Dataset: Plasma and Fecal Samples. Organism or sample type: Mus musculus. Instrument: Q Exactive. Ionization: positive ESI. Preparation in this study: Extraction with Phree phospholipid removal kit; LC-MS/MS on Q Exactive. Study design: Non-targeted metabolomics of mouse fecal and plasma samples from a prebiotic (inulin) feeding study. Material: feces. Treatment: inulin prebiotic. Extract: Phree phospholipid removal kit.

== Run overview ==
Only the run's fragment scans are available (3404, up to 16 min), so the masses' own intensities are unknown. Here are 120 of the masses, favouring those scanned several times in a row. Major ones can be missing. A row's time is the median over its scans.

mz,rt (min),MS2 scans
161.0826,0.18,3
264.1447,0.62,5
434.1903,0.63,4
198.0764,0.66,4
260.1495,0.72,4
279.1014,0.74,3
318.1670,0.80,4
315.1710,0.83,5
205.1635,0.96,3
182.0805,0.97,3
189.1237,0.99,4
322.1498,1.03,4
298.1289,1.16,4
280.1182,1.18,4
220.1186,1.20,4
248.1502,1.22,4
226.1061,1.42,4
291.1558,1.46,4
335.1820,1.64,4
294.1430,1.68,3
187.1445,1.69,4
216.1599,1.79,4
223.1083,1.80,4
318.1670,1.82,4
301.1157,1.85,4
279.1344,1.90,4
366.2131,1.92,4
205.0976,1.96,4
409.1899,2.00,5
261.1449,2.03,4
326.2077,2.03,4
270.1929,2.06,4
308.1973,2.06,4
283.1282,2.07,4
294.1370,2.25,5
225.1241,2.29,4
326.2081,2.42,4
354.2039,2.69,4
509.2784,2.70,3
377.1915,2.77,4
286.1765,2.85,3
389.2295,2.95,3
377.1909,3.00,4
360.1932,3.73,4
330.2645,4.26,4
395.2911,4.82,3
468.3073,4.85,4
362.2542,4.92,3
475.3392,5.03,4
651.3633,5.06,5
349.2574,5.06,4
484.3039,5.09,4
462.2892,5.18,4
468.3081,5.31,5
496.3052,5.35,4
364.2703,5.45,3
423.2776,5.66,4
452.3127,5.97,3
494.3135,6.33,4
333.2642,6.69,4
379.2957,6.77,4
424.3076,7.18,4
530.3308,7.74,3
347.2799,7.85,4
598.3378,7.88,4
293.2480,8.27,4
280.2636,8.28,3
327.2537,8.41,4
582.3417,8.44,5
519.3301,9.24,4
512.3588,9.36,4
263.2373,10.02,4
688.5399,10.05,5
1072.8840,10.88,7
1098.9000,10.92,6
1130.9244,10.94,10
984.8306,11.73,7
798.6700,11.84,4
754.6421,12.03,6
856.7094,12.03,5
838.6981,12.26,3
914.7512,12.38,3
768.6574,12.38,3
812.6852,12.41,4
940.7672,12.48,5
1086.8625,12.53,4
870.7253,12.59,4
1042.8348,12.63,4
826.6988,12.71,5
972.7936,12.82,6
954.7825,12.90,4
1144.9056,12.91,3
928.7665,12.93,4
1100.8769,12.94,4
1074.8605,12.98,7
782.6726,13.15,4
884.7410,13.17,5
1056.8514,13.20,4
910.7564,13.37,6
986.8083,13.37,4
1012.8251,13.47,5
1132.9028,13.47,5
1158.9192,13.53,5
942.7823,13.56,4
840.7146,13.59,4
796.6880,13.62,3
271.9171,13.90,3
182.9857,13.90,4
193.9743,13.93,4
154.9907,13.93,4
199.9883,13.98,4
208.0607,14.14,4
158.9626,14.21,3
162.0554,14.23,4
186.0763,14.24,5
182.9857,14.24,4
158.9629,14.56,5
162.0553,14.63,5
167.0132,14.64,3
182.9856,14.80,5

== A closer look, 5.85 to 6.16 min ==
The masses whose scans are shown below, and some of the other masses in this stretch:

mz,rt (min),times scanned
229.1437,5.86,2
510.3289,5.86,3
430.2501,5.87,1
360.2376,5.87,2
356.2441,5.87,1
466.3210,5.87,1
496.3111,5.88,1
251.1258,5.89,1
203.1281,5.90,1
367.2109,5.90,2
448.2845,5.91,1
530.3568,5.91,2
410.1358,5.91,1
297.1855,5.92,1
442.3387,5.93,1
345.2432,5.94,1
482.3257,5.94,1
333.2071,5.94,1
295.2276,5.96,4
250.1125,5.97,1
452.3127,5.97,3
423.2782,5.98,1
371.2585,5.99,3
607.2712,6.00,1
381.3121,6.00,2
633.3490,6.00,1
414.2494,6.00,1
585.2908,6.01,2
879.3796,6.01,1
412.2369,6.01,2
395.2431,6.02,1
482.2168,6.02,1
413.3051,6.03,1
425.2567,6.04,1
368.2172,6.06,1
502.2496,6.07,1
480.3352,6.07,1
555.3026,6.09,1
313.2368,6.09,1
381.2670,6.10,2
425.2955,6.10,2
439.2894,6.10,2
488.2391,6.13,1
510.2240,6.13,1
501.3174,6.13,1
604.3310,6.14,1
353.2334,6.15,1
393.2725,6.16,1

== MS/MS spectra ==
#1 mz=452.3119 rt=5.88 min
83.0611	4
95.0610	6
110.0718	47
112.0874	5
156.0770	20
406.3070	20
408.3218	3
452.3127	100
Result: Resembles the [M+H]+ spectrum of FA 14:1 amide of histidine (m/z 364.2595); the precursor differs by +C4H8O2. Likely C24H41N3O5, observed as [M+H]+. The link is tentative.
Assigned peaks: 83.0611 = C4H7N2+ | 95.0610 = C5H7N2+ | 110.0718 = C5H8N3+ | 156.0770 = C6H10N3O2+ | 406.3070 = C23H40N3O3+ loss of CH2O2 | 452.3127 = precursor

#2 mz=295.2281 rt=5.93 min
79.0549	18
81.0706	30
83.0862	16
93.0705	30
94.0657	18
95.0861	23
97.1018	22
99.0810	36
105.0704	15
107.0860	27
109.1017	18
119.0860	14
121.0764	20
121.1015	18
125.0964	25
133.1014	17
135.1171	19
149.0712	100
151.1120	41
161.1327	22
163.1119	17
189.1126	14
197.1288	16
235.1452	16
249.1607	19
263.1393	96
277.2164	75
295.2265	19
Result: The ion is C18H31O3+. Confidence 1.00.
Assigned peaks: 79.0549 = C6H7+ | 81.0706 = C6H9+ | 83.0862 = C6H11+ | 93.0705 = C7H9+ | 95.0861 = C7H11+ | 97.1018 = C7H13+ loss of C11H18O3 | 99.0810 = C6H11O+ loss of C12H20O2 | 105.0704 = C8H9+ loss of C10H22O3 | 107.0860 = C8H11+ loss of C10H20O3 | 109.1017 = C8H13+ loss of C10H18O3 | 119.0860 = C9H11+ loss of C9H20O3 | 121.1015 = C9H13+ loss of C9H18O3 | 125.0964 = C8H13O+ loss of C10H18O2 | 133.1014 = C10H13+ loss of C8H18O3 | 135.1171 = C10H15+ loss of C8H16O3 | 151.1120 = C10H15O+ loss of C8H16O2 | 161.1327 = C12H17+ loss of C6H14O3 | 163.1119 = C11H15O+ loss of C7H16O2 | 277.2164 = C18H29O2+ loss of H2O | 295.2265 = precursor

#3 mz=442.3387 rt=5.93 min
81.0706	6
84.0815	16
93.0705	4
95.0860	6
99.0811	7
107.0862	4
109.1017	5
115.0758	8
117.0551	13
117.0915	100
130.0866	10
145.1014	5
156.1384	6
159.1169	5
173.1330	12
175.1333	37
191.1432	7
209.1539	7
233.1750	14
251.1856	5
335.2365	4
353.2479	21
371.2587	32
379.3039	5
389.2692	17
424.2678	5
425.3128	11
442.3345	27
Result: [M+NH4]+ of C21H44O8; best candidate, uncertain: PPG (7), CC(O)COC(C)COC(C)COC(C)COC(C)COC(C)COC(C)CO. Confidence 0.64. Class: Organooxygen compounds. This scan alone may not settle the call.
Assigned peaks: 81.0706 = C6H9+ | 93.0705 = C7H9+ | 95.0860 = C7H11+ | 99.0811 = C6H11O+ | 107.0862 = C8H11+ | 109.1017 = C8H13+ | 115.0758 = C6H11O2+ | 117.0551 = C5H9O3+ | 117.0915 = C6H13O2+ | 145.1014 = C11H13+ | 156.1384 = C9H18NO+ | 159.1169 = C12H15+ | 173.1330 = C13H17+ | 175.1333 = C9H19O3+ | 191.1432 = C13H19O+ | 209.1539 = C13H21O2+ | 233.1750 = C12H25O4+ | 251.1856 = C12H27O5+ loss of C9H21NO3 | 425.3128 = C21H45O8+ loss of NH3 | 442.3345 = precursor
Candidates for C21H44O8 [M+NH4]+, with the chance of each: PPG (7), CC(O)COC(C)COC(C)COC(C)COC(C)COC(C)COC(C)CO: 0.64 | CC(O)COCC(C)OCC(C)OCC(C)OCC(C)OCC(C)OCC(C)O: 0.03 | not listed: 0.33

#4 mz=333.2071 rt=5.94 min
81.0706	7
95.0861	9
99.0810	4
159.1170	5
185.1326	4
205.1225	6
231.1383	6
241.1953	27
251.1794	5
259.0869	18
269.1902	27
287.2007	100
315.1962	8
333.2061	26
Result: C20H29O4+; most likely C20H28O4 as [M+H]+. No structure assigned. Confidence 0.90.
Assigned peaks: 81.0706 = C6H9+ | 95.0861 = C7H11+ | 99.0810 = C6H11O+ | 159.1170 = C12H15+ loss of C8H14O4 | 185.1326 = C14H17+ loss of C6H12O4 | 205.1225 = C13H17O2+ loss of C7H12O2 | 231.1383 = C15H19O2+ loss of C5H10O2 | 241.1953 = C18H25+ loss of C2H4O4 | 251.1794 = C19H23+ | 269.1902 = C19H25O+ loss of CH2O2 + H2O | 287.2007 = C19H27O2+ loss of CH2O2 | 315.1962 = C20H27O3+ loss of H2O | 333.2061 = precursor
Candidates for C20H28O4 [M+H]+, with the chance of each: pinusolidic acid, C=C1CCC2C(C)(C(=O)O)CCCC2(C)C1CCC1=CCOC1=O: 0.11 | not listed: 0.89

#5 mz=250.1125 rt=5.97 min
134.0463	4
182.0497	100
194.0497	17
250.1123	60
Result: [M+H]+ of C11H15N5S; best candidate, uncertain: N-(3-methylbut-2-enyl)-2-methylsulfanyl-7H-purin-6-amine, CSc1nc(NCC=C(C)C)c2[nH]cnc2n1. Confidence 0.61.
Assigned peaks: 134.0463 = C5H4N5+ loss of C6H12S | 182.0497 = C6H8N5S+ loss of C5H8 | 194.0497 = C7H8N5S+ loss of C4H8 | 250.1123 = precursor
Candidates for C11H15N5S [M+H]+, with the chance of each: N-(3-methylbut-2-enyl)-2-methylsulfanyl-7H-purin-6-amine, CSc1nc(NCC=C(C)C)c2[nH]cnc2n1: 0.61 | not listed: 0.39

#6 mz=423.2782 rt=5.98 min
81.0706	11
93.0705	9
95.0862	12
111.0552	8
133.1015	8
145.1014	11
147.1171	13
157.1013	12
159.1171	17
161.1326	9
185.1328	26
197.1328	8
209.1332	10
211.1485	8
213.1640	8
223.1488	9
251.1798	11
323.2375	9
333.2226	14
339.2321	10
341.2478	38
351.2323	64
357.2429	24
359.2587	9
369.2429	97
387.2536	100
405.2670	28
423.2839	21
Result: Losses from the precursor: H2O to 405.2670. Small ions: 161.1326 C12H17+, 159.1171 C12H15+, 157.1013 C12H13+, 147.1171 C11H15+, 145.1014 C11H13+, 133.1015 C10H13+, 111.0552 C5H7N2O+, 95.0862 C7H11+, 93.0705 C7H9+, 81.0706 C6H9+. Candidate ion formulas, none certain: C25H35N4O2+, score 0.09.

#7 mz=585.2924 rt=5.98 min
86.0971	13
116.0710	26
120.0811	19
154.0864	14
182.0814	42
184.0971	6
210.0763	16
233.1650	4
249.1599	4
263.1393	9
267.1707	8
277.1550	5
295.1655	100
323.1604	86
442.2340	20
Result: C30H41N4O8+; most likely C30H40N4O8 as [M+H]+. No structure assigned. Confidence 0.76.
Assigned peaks: 86.0971 = C5H12N+ | 116.0710 = C5H10NO2+ | 120.0811 = C8H10N+ | 154.0864 = C8H12NO2+ | 182.0814 = C9H12NO3+ | 184.0971 = C9H14NO3+ | 210.0763 = C10H12NO4+ | 233.1650 = C14H21N2O+ | 249.1599 = C14H21N2O2+ | 263.1393 = C14H19N2O3+ | 267.1707 = C14H23N2O3+ | 277.1550 = C15H21N2O3+ | 295.1655 = C15H23N2O4+ | 323.1604 = C16H23N2O5+ | 442.2340 = C24H32N3O5+ loss of C6H9NO3

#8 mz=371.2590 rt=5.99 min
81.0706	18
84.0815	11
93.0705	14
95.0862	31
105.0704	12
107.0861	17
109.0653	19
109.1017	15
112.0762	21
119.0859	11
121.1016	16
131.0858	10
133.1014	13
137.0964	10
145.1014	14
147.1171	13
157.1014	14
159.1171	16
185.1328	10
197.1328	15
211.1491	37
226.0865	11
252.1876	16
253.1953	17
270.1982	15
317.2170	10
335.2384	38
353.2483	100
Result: Losses from the precursor: H2O to 353.2483, 2 H2O to 335.2384. Small ions: 159.1171 C12H15+, 157.1014 C12H13+, 147.1171 C11H15+, 145.1014 C11H13+, 133.1014 C10H13+, 131.0858 C10H11+, 121.1016 C9H13+, 119.0859 C9H11+, 112.0762 C6H10NO+, 109.1017 C8H13+, 109.0653 C7H9O+, 107.0861 C8H11+, 105.0704 C8H9+, 95.0862 C7H11+, 93.0705 C7H9+, 84.0815 C5H10N+, 81.0706 C6H9+.

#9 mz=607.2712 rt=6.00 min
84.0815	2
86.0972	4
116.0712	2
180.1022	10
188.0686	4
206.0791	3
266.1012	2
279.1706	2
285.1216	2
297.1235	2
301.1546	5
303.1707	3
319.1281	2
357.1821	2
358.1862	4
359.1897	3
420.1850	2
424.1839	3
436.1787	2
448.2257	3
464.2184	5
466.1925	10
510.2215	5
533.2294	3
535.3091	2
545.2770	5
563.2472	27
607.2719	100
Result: Comes out with scan 7, and together they fit one molecule, C30H40N4O8, as [M+H]+ there and [M+Na]+ here. That would make the ion C30H40N4NaO8+.
Assigned peaks: 84.0815 = C5H10N+ | 86.0972 = C5H12N+ | 116.0712 = C5H10NO2+ | 180.1022 = C10H14NO2+ | 188.0686 = C9H11NNaO2+ | 206.0791 = C9H13NNaO3+ | 266.1012 = C11H17NNaO5+ | 279.1706 = C15H23N2O3+ | 297.1235 = C17H17N2O3+ | 303.1707 = C17H23N2O3+ | 359.1897 = C13H28N4NaO6+ | 424.1839 = C21H27N3NaO5+ loss of C9H13NO3 | 510.2215 = C25H33N3NaO7+ loss of C5H7NO | 545.2770 = C29H38N4NaO5+ loss of CH2O3 | 563.2472 = C28H36N4NaO7+ loss of C2H4O | 607.2719 = precursor

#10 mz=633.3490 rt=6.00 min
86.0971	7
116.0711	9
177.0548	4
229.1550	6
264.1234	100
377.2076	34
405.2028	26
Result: Small ions: 116.0711 C5H10NO2+, 86.0971 C5H12N+.

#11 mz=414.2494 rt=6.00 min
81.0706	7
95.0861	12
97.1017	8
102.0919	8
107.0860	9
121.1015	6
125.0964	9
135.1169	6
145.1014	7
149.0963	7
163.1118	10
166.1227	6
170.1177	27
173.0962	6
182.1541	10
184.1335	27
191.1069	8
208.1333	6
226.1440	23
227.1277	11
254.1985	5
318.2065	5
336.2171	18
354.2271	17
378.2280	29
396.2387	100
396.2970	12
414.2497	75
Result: C21H36NO7+; most likely C21H35NO7 as [M+H]+. No structure assigned. This scan alone may not settle the call. Confidence 0.76.
Assigned peaks: 81.0706 = C6H9+ | 95.0861 = C7H11+ | 97.1017 = C7H13+ | 102.0919 = C5H12NO+ | 107.0860 = C8H11+ | 121.1015 = C9H13+ | 125.0964 = C8H13O+ | 135.1169 = C10H15+ | 145.1014 = C11H13+ | 149.0963 = C10H13O+ | 163.1118 = C11H15O+ | 166.1227 = C10H16NO+ | 170.1177 = C9H16NO2+ | 173.0962 = C12H13O+ | 182.1541 = C11H20NO+ | 184.1335 = C10H18NO2+ | 191.1069 = C12H15O2+ | 208.1333 = C12H18NO2+ | 226.1440 = C12H20NO3+ loss of C9H16O4 | 227.1277 = C12H19O4+ loss of C9H17NO3 | 318.2065 = C19H28NO3+ | 336.2171 = C19H30NO4+ loss of C2H6O3 | 354.2271 = C19H32NO5+ loss of C2H4O2 | 378.2280 = C21H32NO5+ loss of 2 H2O | 396.2387 = C21H34NO6+ loss of H2O | 414.2497 = precursor

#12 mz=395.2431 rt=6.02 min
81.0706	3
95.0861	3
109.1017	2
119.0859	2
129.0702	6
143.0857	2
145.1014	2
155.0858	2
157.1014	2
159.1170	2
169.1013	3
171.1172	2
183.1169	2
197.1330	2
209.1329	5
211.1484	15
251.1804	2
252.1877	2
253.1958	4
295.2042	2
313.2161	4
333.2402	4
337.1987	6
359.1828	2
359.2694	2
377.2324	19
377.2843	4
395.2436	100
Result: Ion formula probably C20H36NaO6+. This scan alone may not settle the call. Confidence 0.51.
Assigned peaks: 81.0706 = C6H9+ | 95.0861 = C7H11+ | 109.1017 = C8H13+ | 119.0859 = C9H11+ | 129.0702 = C10H9+ | 143.0857 = C11H11+ | 145.1014 = C11H13+ | 155.0858 = C12H11+ | 157.1014 = C12H13+ | 159.1170 = C12H15+ | 169.1013 = C13H13+ | 171.1172 = C13H15+ | 183.1169 = C14H15+ | 197.1330 = C15H17+ | 209.1329 = C16H17+ | 211.1484 = C16H19+ | 251.1804 = C19H23+ | 252.1877 = C19H24+• | 253.1958 = C19H25+ | 333.2402 = C19H34NaO3+ loss of CH2O3 | 337.1987 = C17H30NaO5+ loss of C3H6O | 377.2324 = C20H34NaO5+ loss of H2O | 395.2436 = precursor

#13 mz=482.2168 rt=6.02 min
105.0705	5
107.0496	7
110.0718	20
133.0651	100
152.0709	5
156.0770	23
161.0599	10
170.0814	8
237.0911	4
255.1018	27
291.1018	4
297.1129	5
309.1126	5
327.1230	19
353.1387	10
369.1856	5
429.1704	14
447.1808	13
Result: C27H32NO7+; most likely C27H28O7 as [M+NH4]+. No structure assigned. Confidence 0.78.
Assigned peaks: 105.0705 = C8H9+ | 107.0496 = C7H7O+ | 133.0651 = C9H9O+ | 152.0709 = C8H10NO2+ | 161.0599 = C10H9O2+ | 170.0814 = C8H12NO3+ | 237.0911 = C16H13O2+ | 255.1018 = C16H15O3+ | 291.1018 = C19H15O3+ loss of C8H17NO4 | 297.1129 = C18H17O4+ loss of C9H15NO3 | 309.1126 = C19H17O4+ loss of C8H15NO3 | 327.1230 = C19H19O5+ loss of C8H13NO2 | 353.1387 = C21H21O5+ loss of C6H11NO2 | 369.1856 = C26H25O2+ | 429.1704 = C27H25O5+ loss of 2 H2O + NH3 | 447.1808 = C27H27O6+ loss of H2O + NH3

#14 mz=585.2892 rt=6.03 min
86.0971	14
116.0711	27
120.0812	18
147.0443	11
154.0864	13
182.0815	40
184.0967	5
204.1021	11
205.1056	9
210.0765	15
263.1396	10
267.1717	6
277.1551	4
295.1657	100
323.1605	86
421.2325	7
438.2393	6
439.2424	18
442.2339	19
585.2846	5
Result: C30H41N4O8+; most likely C30H40N4O8 as [M+H]+. No structure assigned. Confidence 0.74.
Assigned peaks: 86.0971 = C5H12N+ | 116.0711 = C5H10NO2+ | 120.0812 = C8H10N+ | 147.0443 = C9H7O2+ | 154.0864 = C8H12NO2+ | 182.0815 = C9H12NO3+ | 184.0967 = C9H14NO3+ | 204.1021 = C12H14NO2+ | 210.0765 = C10H12NO4+ | 263.1396 = C14H19N2O3+ | 267.1717 = C14H23N2O3+ | 277.1551 = C15H21N2O3+ | 295.1657 = C15H23N2O4+ | 323.1605 = C16H23N2O5+ | 438.2393 = C25H32N3O4+ loss of C5H9NO4 | 442.2339 = C24H32N3O5+ loss of C6H9NO3

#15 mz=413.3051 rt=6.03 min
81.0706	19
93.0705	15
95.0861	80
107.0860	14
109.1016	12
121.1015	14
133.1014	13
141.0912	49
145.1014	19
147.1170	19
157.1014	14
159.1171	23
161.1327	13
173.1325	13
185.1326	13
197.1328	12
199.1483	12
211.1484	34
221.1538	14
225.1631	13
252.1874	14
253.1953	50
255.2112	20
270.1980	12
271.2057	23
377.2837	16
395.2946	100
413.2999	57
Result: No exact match. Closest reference: Anhydroscymnol, CC(CCC1OCC1CO)C1CCC2C3C(O)CC4CC(O)CCC4(C)C3CC(O)C12C ([M+H-2H2O]+ 415.3207), shifted by -2.0157 (-H2). Ion formula C27H41O3+. The scaffold is a hypothesis.
Assigned peaks: 107.0860 = C8H11+ | 109.1016 = C8H13+ | 121.1015 = C9H13+ | 133.1014 = C10H13+ | 141.0912 = C8H13O2+ | 145.1014 = C11H13+ | 147.1170 = C11H15+ | 157.1014 = C12H13+ | 159.1171 = C12H15+ | 161.1327 = C12H17+ | 173.1325 = C13H17+ | 185.1326 = C14H17+ | 197.1328 = C15H17+ | 199.1483 = C15H19+ | 211.1484 = C16H19+ | 252.1874 = C19H24+• | 253.1953 = C19H25+ loss of C8H16O3 | 255.2112 = C19H27+ loss of C8H14O3 | 271.2057 = C19H27O+ loss of C8H14O2 | 377.2837 = C27H37O+ loss of 2 H2O | 395.2946 = C27H39O2+ loss of H2O

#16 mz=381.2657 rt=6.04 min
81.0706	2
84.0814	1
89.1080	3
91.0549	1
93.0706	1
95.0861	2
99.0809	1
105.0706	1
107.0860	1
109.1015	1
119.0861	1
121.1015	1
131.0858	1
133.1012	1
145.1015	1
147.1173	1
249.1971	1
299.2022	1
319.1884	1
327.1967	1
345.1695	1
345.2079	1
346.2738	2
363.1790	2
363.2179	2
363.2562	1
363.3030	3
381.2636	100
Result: Losses from the precursor: H2O to 363.2562. Small ions: 147.1173 C11H15+, 145.1015 C11H13+, 133.1012 C10H13+, 131.0858 C10H11+, 121.1015 C9H13+, 119.0861 C9H11+, 109.1015 C8H13+, 107.0860 C8H11+, 105.0706 C8H9+, 99.0809 C6H11O+, 95.0861 C7H11+, 93.0706 C7H9+, 91.0549 C7H7+, 89.1080 C4H13N2+, 84.0814 C5H10N+, 81.0706 C6H9+.

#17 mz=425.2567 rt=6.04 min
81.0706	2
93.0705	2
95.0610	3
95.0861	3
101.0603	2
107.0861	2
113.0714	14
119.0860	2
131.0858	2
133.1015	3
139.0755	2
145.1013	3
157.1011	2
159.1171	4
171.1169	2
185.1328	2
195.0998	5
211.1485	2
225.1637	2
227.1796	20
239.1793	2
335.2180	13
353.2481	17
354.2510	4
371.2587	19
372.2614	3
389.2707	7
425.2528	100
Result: Small ions: 171.1169 C13H15+, 159.1171 C12H15+, 157.1011 C12H13+, 145.1013 C11H13+, 133.1015 C10H13+, 131.0858 C10H11+, 119.0860 C9H11+, 113.0714 C5H9N2O+, 107.0861 C8H11+, 101.0603 C5H9O2+, 95.0861 C7H11+, 95.0610 C5H7N2+, 93.0705 C7H9+, 81.0706 C6H9+.

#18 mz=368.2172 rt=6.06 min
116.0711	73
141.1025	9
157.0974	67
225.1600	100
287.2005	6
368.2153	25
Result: Small ions: 116.0711 C5H10NO2+. Candidate ion formulas, none certain: C18H30N3O5+, score 0.09.

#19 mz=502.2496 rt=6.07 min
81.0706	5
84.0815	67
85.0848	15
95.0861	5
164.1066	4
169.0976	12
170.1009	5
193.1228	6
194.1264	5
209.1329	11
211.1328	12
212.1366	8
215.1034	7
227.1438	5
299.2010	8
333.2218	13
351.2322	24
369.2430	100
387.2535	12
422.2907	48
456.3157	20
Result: Ion formula probably C24H40NO8S+. This scan alone may not settle the call.

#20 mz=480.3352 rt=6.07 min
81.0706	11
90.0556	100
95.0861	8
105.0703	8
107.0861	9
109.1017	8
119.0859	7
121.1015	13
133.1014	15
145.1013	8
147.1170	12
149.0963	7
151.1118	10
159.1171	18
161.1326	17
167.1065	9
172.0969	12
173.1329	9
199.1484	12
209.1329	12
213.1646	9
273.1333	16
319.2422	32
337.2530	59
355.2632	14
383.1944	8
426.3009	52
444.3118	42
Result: C27H45NO6, seen as [M+H]+. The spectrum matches Ala-aMCA, CC(NC(=O)CCC(C)C1CCC2C3C(O)C(O)C4CC(O)CCC4(C)C3CCC12C)C(=O)O (MSI level 2).
Assigned peaks: 81.0706 = C6H9+ | 90.0556 = C3H8NO2+ | 95.0861 = C7H11+ | 105.0703 = C8H9+ | 107.0861 = C8H11+ | 109.1017 = C8H13+ | 119.0859 = C9H11+ | 121.1015 = C9H13+ | 133.1014 = C10H13+ | 145.1013 = C11H13+ | 147.1170 = C11H15+ | 159.1171 = C12H15+ | 161.1326 = C12H17+ | 172.0969 = C8H14NO3+ (piece *C(C)CCC(=O)NC(C)C(=O)O) | 173.1329 = C13H17+ | 199.1484 = C15H19+ | 209.1329 = C16H17+ | 213.1646 = C16H21+ | 319.2422 = C24H31+ | 337.2530 = C24H33O+ | 355.2632 = C24H35O2+ | 426.3009 = C27H40NO3+ loss of 3 H2O | 444.3118 = C27H42NO4+ loss of 2 H2O

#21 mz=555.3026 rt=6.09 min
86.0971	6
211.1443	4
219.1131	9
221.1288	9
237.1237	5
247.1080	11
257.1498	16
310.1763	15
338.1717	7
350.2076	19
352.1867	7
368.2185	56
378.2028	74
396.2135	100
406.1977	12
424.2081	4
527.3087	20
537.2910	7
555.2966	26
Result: Losses from the precursor: CO to 527.3087. Small ions: 86.0971 C5H12N+. Candidate ion formulas, none certain: C26H43N4O9+, score 0.32.

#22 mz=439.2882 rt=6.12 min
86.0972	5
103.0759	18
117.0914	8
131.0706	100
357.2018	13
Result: C21H43O9+; most likely C21H42O9 as [M+H]+. No structure assigned. Confidence 0.84.
Assigned peaks: 103.0759 = C5H11O2+ | 117.0914 = C6H13O2+ | 131.0706 = C6H11O3+
Candidates for C21H42O9 [M+H]+, with the chance of each: CC(O)COC(C)COC(C)COC(C)COC(C)COC(C)COC(C)C(=O)O (in silico): 0.15 | CC(O)COC(C)COC(C)COC(C)COC(C)COC(C)COCCC(=O)O: 0.09 | not listed: 0.76

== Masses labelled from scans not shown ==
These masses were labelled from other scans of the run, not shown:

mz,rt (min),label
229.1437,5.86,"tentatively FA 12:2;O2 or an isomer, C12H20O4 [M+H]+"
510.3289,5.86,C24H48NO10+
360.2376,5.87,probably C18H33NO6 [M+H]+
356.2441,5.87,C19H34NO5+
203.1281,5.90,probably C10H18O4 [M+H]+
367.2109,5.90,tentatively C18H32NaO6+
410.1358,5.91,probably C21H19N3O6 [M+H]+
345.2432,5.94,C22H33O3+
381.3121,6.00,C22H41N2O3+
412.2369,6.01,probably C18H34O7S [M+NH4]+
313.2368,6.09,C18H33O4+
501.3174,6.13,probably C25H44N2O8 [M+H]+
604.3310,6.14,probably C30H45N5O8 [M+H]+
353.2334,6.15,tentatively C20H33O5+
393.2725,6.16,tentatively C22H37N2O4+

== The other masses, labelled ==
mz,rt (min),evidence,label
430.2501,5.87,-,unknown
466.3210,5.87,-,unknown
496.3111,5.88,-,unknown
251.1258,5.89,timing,probably [M+Na]+ of the molecule that gives 229.1437 (tentatively FA 12:2;O2 or an isomer)
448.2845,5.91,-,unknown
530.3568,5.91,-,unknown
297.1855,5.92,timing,probably [M+H-2H2O]+ of the molecule that gives 333.2071 (C20H28O4)
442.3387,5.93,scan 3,"tentatively PPG (7), C21H44O8 [M+NH4]+, usually a lab contaminant"
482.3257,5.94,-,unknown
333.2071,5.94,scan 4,probably C20H28O4 [M+H]+
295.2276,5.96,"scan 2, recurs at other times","C18H31O3+ (perhaps background, or a peak's tail)"
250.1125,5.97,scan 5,"tentatively N-(3-methylbut-2-enyl)-2-methylsulfanyl-7H-purin-6-amine, C11H15N5S [M+H]+"
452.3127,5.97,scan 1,probably C24H41N3O5 [M+H]+
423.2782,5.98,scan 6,unknown
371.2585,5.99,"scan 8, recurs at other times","unknown (perhaps background, or a peak's tail)"
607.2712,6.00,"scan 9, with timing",probably [M+Na]+ of the molecule that gives 585.2908 (C30H40N4O8)
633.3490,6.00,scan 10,unknown
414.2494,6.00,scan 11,probably C21H35NO7 [M+H]+
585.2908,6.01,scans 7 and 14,probably C30H40N4O8 [M+H]+
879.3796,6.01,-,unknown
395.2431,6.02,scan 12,tentatively C20H36NaO6+
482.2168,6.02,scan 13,probably C27H28O7 [M+NH4]+
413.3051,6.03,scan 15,C27H41O3+
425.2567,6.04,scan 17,unknown
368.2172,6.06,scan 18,unknown
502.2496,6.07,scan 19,tentatively C24H40NO8S+
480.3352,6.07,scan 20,"putatively Ala-aMCA, C27H45NO6 [M+H]+"
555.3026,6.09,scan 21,unknown
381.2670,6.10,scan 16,unknown
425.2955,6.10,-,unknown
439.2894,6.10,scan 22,probably C21H42O9 [M+H]+
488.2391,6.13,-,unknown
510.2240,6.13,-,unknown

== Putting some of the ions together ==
- At 5.86 min, 2 masses probably come from one molecule, tentatively FA 12:2;O2 or an isomer (C12H20O4): 229.1437 [M+H]+ and 251.1258 [M+Na]+.
- At 5.94 min, 2 masses probably come from one molecule, C20H28O4: 333.2071 [M+H]+ and 297.1855 [M+H-2H2O]+.
- At 6.01 min, 2 masses probably come from one molecule, C30H40N4O8: 585.2908 [M+H]+ and 607.2712 [M+Na]+.